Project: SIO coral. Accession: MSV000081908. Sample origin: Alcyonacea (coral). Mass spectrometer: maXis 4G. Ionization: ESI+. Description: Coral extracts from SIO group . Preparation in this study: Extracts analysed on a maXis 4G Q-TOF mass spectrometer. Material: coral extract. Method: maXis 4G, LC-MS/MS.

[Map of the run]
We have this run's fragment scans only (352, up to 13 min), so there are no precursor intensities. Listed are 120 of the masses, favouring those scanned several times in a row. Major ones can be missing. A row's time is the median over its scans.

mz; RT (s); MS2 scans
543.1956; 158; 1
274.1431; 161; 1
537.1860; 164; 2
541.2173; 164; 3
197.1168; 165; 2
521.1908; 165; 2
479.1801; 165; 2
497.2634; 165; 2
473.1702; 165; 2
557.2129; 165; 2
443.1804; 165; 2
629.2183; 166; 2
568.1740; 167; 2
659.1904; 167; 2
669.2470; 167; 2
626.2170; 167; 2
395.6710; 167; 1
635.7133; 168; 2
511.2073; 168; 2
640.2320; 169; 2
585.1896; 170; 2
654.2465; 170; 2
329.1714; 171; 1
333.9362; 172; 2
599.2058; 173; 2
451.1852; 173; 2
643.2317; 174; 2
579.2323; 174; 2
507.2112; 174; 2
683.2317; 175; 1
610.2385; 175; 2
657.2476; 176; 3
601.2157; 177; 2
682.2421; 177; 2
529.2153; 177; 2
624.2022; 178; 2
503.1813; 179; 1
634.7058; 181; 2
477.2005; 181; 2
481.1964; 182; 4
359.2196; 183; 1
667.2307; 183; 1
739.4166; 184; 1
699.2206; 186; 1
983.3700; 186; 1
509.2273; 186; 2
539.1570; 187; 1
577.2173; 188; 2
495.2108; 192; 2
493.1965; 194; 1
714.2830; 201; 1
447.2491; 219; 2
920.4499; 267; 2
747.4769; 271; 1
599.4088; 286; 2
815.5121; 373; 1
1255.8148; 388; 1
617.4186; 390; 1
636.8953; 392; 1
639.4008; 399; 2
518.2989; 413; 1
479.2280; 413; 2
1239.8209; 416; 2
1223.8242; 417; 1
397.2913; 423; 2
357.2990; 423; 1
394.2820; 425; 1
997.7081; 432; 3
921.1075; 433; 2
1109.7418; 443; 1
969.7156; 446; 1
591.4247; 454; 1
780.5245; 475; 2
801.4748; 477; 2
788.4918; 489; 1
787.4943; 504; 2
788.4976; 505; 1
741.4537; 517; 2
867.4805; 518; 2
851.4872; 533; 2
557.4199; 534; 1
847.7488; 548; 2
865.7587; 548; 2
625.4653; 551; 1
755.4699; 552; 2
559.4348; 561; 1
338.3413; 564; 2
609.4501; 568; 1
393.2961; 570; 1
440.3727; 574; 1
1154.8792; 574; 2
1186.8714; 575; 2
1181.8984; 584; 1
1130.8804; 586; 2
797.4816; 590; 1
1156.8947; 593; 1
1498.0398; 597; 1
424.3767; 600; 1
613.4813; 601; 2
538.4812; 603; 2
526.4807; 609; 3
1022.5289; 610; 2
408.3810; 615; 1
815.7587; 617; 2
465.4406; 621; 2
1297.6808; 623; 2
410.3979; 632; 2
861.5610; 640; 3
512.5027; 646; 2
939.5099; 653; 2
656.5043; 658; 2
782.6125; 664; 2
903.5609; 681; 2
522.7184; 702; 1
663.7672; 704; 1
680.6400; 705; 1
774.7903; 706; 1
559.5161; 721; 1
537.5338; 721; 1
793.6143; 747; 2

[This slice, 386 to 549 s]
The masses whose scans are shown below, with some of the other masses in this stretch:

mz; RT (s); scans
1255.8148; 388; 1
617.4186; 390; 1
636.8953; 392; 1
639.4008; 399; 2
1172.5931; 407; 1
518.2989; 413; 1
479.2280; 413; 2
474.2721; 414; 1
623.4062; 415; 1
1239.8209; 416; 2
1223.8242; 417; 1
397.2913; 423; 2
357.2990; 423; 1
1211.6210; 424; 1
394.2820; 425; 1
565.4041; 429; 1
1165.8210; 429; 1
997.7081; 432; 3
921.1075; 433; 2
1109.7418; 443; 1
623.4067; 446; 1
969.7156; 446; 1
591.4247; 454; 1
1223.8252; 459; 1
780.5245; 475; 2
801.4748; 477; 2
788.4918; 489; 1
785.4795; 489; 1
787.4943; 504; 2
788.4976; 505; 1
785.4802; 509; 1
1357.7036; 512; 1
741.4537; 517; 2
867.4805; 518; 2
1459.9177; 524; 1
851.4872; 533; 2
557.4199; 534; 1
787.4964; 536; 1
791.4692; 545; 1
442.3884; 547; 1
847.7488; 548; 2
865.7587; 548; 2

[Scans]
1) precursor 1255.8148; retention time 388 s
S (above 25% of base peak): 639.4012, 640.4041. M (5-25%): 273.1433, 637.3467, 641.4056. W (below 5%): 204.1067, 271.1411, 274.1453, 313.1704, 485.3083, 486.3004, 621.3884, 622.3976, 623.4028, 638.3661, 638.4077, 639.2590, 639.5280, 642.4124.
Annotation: Ion formula probably C80H112NaO10+. This ion alone may not settle the call. Much of the strong signal is not assigned to this ion.

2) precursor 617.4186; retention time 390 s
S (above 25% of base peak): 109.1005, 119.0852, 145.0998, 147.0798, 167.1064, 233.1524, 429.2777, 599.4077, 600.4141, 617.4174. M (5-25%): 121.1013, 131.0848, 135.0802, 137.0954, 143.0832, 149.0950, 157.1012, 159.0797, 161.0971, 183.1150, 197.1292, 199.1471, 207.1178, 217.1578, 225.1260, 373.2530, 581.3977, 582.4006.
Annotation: Ion formula probably C40H57O5+. Likely class: Prenol lipids.
Ranked candidates for C40H56O5 [M+H]+:
Fucoxanthinol, CC(C=C=C1C(C)(C)CC(O)CC1(C)O)=CC=CC(C)=CC=CC=C(C)C=CC=C(C)C(=O)CC12OC1(C)CC(O)CC2(C)C, p=0.20
Cyclomytiloxanthin, CC(C=CC=C(C)C=CC12OC(CC1(C)C)CC2(C)O)=CC=CC=C(C)C=CC=C(C)C(O)=CC(=O)C1(C)CC(O)CC1(C)C, p=0.06
Allenicmytiloxanthin, CC(C=C=C1C(C)(C)CC(O)CC1(C)O)=CC=CC(C)=CC=CC=C(C)C=CC=C(C)C(O)=CC(=O)C1(C)CC(O)CC1(C)C, p=0.04
CC(C=CC=C(C)C=CC12OC(CC1(C)C)CC2(C)O)=CC=CC=C(C)C=CC=C(C)C(O)=CC(=O)C1(C)CCC(O)C1(C)C, p=0.03
not listed, p=0.67
Fragment ions:
617.4174 precursor
600.4141 C40H56O4+•
599.4077 C40H55O4+ loss of H2O
581.3977 C40H53O3+ loss of 2 H2O
429.2777 C30H37O2+
373.2530 C27H33O+
233.1524 C15H21O2+
225.1260 C16H17O+
217.1578 C15H21O+
199.1471 C15H19+
167.1064 C10H15O2+
159.0797 C11H11O+
157.1012 C12H13+
149.0950 C10H13O+
147.0798 C10H11O+
145.0998 C11H13+
137.0954 C9H13O+
135.0802 C9H11O+
131.0848 C10H11+
121.1013 C9H13+
119.0852 C9H11+
109.1005 C8H13+

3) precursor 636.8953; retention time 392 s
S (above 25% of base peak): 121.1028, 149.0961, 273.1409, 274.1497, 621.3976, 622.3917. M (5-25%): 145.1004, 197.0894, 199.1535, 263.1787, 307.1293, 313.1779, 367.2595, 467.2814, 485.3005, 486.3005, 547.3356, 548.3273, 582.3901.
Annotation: Low-mass fragments fit 149.0961 C10H13O+, 145.1004 C11H13+.

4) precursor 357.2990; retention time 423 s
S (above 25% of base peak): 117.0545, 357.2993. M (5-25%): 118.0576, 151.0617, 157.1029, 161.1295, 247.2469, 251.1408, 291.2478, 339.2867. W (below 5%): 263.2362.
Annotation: Ion formula probably C21H41O4+.
Fragment ions:
357.2993 precursor
339.2867 C21H39O3+ loss of H2O
263.2362 C18H31O+
117.0545 C5H9O3+

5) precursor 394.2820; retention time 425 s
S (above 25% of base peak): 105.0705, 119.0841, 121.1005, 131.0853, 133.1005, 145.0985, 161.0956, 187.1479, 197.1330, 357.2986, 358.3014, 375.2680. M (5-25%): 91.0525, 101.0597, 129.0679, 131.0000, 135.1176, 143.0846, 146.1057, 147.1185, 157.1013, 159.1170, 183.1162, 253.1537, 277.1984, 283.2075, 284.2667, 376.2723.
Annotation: Low-mass fragments fit 159.1170 C12H15+, 157.1013 C12H13+, 143.0846 C11H11+, 133.1005 C10H13+, 131.0853 C10H11+, 121.1005 C9H13+, 101.0597 C5H9O2+.

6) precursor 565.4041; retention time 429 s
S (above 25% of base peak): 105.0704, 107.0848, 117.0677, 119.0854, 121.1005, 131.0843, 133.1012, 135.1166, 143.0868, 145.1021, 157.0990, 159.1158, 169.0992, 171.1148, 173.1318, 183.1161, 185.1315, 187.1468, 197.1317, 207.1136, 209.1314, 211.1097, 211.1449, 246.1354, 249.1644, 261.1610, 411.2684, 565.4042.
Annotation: The ion is C40H53O2+. Likely class: Prenol lipids.
Fragment ions:
565.4042 precursor
411.2684 C30H35O+
209.1314 C16H17+
197.1317 C15H17+
187.1468 C14H19+
185.1315 C14H17+
183.1161 C14H15+
173.1318 C13H17+
159.1158 C12H15+
135.1166 C10H15+
133.1012 C10H13+
131.0843 C10H11+
121.1005 C9H13+
119.0854 C9H11+
107.0848 C8H11+
105.0704 C8H9+

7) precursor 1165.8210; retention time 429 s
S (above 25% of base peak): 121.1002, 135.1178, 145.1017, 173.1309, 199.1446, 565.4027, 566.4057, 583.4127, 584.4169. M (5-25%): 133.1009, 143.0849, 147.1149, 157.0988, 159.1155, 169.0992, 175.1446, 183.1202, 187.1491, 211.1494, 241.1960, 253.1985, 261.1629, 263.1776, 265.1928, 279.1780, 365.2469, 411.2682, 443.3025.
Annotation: The ion at 583.4127 would be the monomer if this is a proton-bound dimer. Low-mass fragments fit 159.1155 C12H15+, 143.0849 C11H11+, 133.1009 C10H13+, 121.1002 C9H13+.

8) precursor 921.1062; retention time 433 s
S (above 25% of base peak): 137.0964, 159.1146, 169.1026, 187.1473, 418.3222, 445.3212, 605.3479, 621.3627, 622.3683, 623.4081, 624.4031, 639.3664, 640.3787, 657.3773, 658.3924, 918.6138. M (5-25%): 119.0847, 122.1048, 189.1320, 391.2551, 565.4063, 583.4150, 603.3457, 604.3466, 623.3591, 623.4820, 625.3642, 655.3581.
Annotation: Low-mass fragments fit 137.0964 C9H13O+, 119.0847 C9H11+.

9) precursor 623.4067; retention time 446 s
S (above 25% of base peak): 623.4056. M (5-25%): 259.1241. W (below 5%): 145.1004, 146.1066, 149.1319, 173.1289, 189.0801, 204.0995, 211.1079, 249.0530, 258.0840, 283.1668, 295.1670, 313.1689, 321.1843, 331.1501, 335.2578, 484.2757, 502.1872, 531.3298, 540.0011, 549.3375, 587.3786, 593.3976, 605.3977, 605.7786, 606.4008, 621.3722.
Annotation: Ion formula probably C40H56NaO4+.
Ranked candidates for C40H56O4 [M+Na]+:
violaxanthin, CC(C=CC=C(C)C=CC12OC1(C)CC(O)CC2(C)C)=CC=CC=C(C)C=CC=C(C)C=CC12OC1(C)CC(O)CC2(C)C, p=0.32
9'-cis-neoxanthin, CC(C=C=C1C(C)(C)CC(O)CC1(C)O)=CC=CC(C)=CC=CC=C(C)C=CC=C(C)C=CC12OC1(C)CC(O)CC2(C)C, p=0.06
not listed, p=0.62
Fragment ions:
623.4056 precursor
606.4008 C40H55NaO3+•
605.3977 C40H54NaO3+ loss of H2O
593.3976 C39H54NaO3+ loss of CH2O
335.2578 C21H35O3+
321.1843 C22H25O2+
258.0840 C13H15NaO4+•
249.0530 C16H9O3+
211.1079 C13H16NaO+
149.1319 C11H17+
145.1004 C11H13+

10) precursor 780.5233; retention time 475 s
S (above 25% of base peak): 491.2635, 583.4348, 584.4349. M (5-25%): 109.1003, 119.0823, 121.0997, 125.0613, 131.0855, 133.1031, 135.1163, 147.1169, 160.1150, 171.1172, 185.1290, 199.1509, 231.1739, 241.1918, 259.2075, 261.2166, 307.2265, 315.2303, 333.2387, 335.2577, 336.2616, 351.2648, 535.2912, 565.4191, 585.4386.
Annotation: Ion formula probably C43H74NO11+.
Fragment ions:
584.4349 C29H62NO10+
583.4348 C37H59O5+
535.2912 C29H43O9+
491.2635 C27H39O8+
335.2577 C21H35O3+
315.2303 C21H31O2+
307.2265 C19H31O3+
231.1739 C16H23O+
171.1172 C13H15+
147.1169 C11H15+
135.1163 C10H15+
131.0855 C10H11+
109.1003 C8H13+

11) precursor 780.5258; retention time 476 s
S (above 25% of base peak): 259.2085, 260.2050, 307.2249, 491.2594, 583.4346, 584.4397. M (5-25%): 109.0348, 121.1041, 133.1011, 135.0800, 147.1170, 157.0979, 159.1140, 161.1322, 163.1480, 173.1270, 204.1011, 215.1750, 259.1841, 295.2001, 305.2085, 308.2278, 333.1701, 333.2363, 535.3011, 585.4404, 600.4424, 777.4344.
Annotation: Ion formula probably C43H74NO11+. A better scan would help confirm this.

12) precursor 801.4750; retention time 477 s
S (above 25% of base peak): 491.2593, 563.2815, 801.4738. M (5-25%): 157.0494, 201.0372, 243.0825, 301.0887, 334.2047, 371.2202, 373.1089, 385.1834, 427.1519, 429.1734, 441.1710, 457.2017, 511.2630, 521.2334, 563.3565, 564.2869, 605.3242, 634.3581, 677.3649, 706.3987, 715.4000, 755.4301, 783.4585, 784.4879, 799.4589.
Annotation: Ion formula probably C43H70NaO12+. A better scan would help confirm this.
Fragment ions:
801.4738 precursor
755.4301 C41H64NaO11+ loss of C2H6O
564.2869 C28H45NaO10+•
521.2334 C25H38NaO10+
511.2630 C28H40NaO7+
491.2593 C25H40NaO8+
457.2017 C20H34NaO10+
441.1710 C19H30NaO10+
373.1089 C14H22NaO10+
371.2202 C23H31O4+
301.0887 C11H18NaO8+
243.0825 C9H16NaO6+
201.0372 C6H10NaO6+
157.0494 C7H9O4+

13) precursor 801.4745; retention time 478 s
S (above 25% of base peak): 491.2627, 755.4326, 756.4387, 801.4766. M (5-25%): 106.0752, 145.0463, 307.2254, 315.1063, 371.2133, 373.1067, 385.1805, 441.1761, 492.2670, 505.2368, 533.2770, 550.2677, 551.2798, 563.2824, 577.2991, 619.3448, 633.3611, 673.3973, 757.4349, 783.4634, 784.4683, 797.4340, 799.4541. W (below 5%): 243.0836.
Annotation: Ion formula probably C43H70NaO12+.
Fragment ions:
801.4766 precursor
784.4683 C43H69NaO11+•
783.4634 C43H68NaO11+ loss of H2O
756.4387 C41H65NaO11+•
755.4326 C41H64NaO11+ loss of C2H6O
551.2798 C27H44NaO10+
505.2368 C25H38NaO9+
491.2627 C27H39O8+
441.1761 C21H29O10+
373.1067 C23H17O5+
315.1063 C14H19O8+
307.2254 C19H31O3+
243.0836 C9H16NaO6+
145.0463 C4H10NaO4+

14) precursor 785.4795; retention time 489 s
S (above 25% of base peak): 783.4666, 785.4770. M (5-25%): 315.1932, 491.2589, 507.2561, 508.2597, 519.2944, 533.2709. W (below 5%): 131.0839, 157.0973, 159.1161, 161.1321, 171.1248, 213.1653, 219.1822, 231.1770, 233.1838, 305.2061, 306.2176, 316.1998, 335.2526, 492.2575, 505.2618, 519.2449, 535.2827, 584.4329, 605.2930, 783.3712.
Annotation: Low-mass fragments fit 161.1321 C12H17+, 159.1161 C12H15+.

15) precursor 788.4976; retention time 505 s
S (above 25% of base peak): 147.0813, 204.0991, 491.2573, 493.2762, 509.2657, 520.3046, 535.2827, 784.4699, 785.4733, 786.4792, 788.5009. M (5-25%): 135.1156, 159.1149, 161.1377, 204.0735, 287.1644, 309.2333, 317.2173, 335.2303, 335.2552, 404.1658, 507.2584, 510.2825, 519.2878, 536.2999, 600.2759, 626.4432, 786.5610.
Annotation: Neutral losses: C6H10O5 to 626.4432. Low-mass fragments fit 135.1156 C10H15+.

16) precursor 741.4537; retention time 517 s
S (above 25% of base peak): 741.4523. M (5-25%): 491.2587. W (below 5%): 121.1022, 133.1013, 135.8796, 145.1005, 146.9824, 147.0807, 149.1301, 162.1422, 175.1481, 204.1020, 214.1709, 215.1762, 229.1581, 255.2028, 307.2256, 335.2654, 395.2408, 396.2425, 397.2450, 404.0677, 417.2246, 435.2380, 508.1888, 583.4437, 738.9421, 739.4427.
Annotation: Ion formula probably C41H66NaO10+.
Fragment ions:
741.4523 precursor
583.4437 C39H60NaO2+
491.2587 C25H40NaO8+
435.2380 C24H35O7+
307.2256 C19H31O3+
229.1581 C16H21O+
214.1709 C16H22+•
175.1481 C13H19+
147.0807 C10H11O+
145.1005 C11H13+
133.1013 C10H13+

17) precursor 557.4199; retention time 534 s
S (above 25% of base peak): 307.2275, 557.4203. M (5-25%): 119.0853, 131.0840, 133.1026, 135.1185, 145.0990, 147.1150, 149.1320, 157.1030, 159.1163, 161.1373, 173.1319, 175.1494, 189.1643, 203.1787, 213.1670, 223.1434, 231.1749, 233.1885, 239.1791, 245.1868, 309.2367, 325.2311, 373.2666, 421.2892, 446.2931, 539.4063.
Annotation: Ion formula probably C35H57O5+.

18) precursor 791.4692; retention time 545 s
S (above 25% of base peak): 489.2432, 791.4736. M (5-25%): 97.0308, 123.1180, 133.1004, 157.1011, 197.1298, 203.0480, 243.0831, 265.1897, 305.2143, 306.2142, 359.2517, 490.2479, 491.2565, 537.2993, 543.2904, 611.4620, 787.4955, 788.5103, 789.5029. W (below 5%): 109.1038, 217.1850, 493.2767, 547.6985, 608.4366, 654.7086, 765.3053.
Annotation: Low-mass fragments fit 157.1011 C12H13+, 133.1004 C10H13+.

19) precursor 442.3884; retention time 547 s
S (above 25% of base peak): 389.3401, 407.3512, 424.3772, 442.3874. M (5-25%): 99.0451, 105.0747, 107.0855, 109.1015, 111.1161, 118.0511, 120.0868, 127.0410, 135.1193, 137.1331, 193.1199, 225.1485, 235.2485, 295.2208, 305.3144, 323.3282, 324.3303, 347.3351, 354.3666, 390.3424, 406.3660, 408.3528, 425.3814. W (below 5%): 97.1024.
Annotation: The ion is C26H52NO4+.
Fragment ions:
442.3874 precursor
424.3772 C26H50NO3+ loss of H2O
407.3512 C26H47O3+ loss of H2O + NH3
406.3660 C26H48NO2+ loss of 2 H2O
389.3401 C26H45O2+ loss of 2 H2O + NH3
323.3282 C22H43O+
225.1485 C13H21O3+
111.1161 C8H15+
109.1015 C8H13+
107.0855 C8H11+

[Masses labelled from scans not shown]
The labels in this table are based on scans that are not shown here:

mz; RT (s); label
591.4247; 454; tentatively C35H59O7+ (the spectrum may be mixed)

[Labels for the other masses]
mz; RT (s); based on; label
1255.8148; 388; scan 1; tentatively C80H112NaO10+ (the spectrum may be mixed)
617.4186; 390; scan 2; tentatively C40H57O5+
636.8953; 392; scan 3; unlabelled
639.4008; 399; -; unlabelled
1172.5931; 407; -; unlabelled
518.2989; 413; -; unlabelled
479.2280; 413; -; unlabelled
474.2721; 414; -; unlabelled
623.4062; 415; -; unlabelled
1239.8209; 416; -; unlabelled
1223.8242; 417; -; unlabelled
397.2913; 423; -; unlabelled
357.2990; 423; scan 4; tentatively C21H41O4+
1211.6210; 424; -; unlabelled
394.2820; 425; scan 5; unlabelled
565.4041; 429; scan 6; C40H53O2+
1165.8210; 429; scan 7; unlabelled
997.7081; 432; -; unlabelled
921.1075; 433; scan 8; unlabelled
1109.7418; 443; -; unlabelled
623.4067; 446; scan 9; tentatively C40H56NaO4+
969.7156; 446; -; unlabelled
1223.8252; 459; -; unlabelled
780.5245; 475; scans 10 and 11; tentatively C43H74NO11+
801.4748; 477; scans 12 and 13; tentatively C43H70NaO12+
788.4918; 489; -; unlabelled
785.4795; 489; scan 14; unlabelled
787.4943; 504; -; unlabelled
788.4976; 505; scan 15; unlabelled
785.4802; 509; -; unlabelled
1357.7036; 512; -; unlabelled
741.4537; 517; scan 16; tentatively C41H66NaO10+
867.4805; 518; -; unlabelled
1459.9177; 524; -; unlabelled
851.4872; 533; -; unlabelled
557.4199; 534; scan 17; tentatively C35H57O5+
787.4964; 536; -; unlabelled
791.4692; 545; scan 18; unlabelled
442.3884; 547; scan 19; C26H52NO4+
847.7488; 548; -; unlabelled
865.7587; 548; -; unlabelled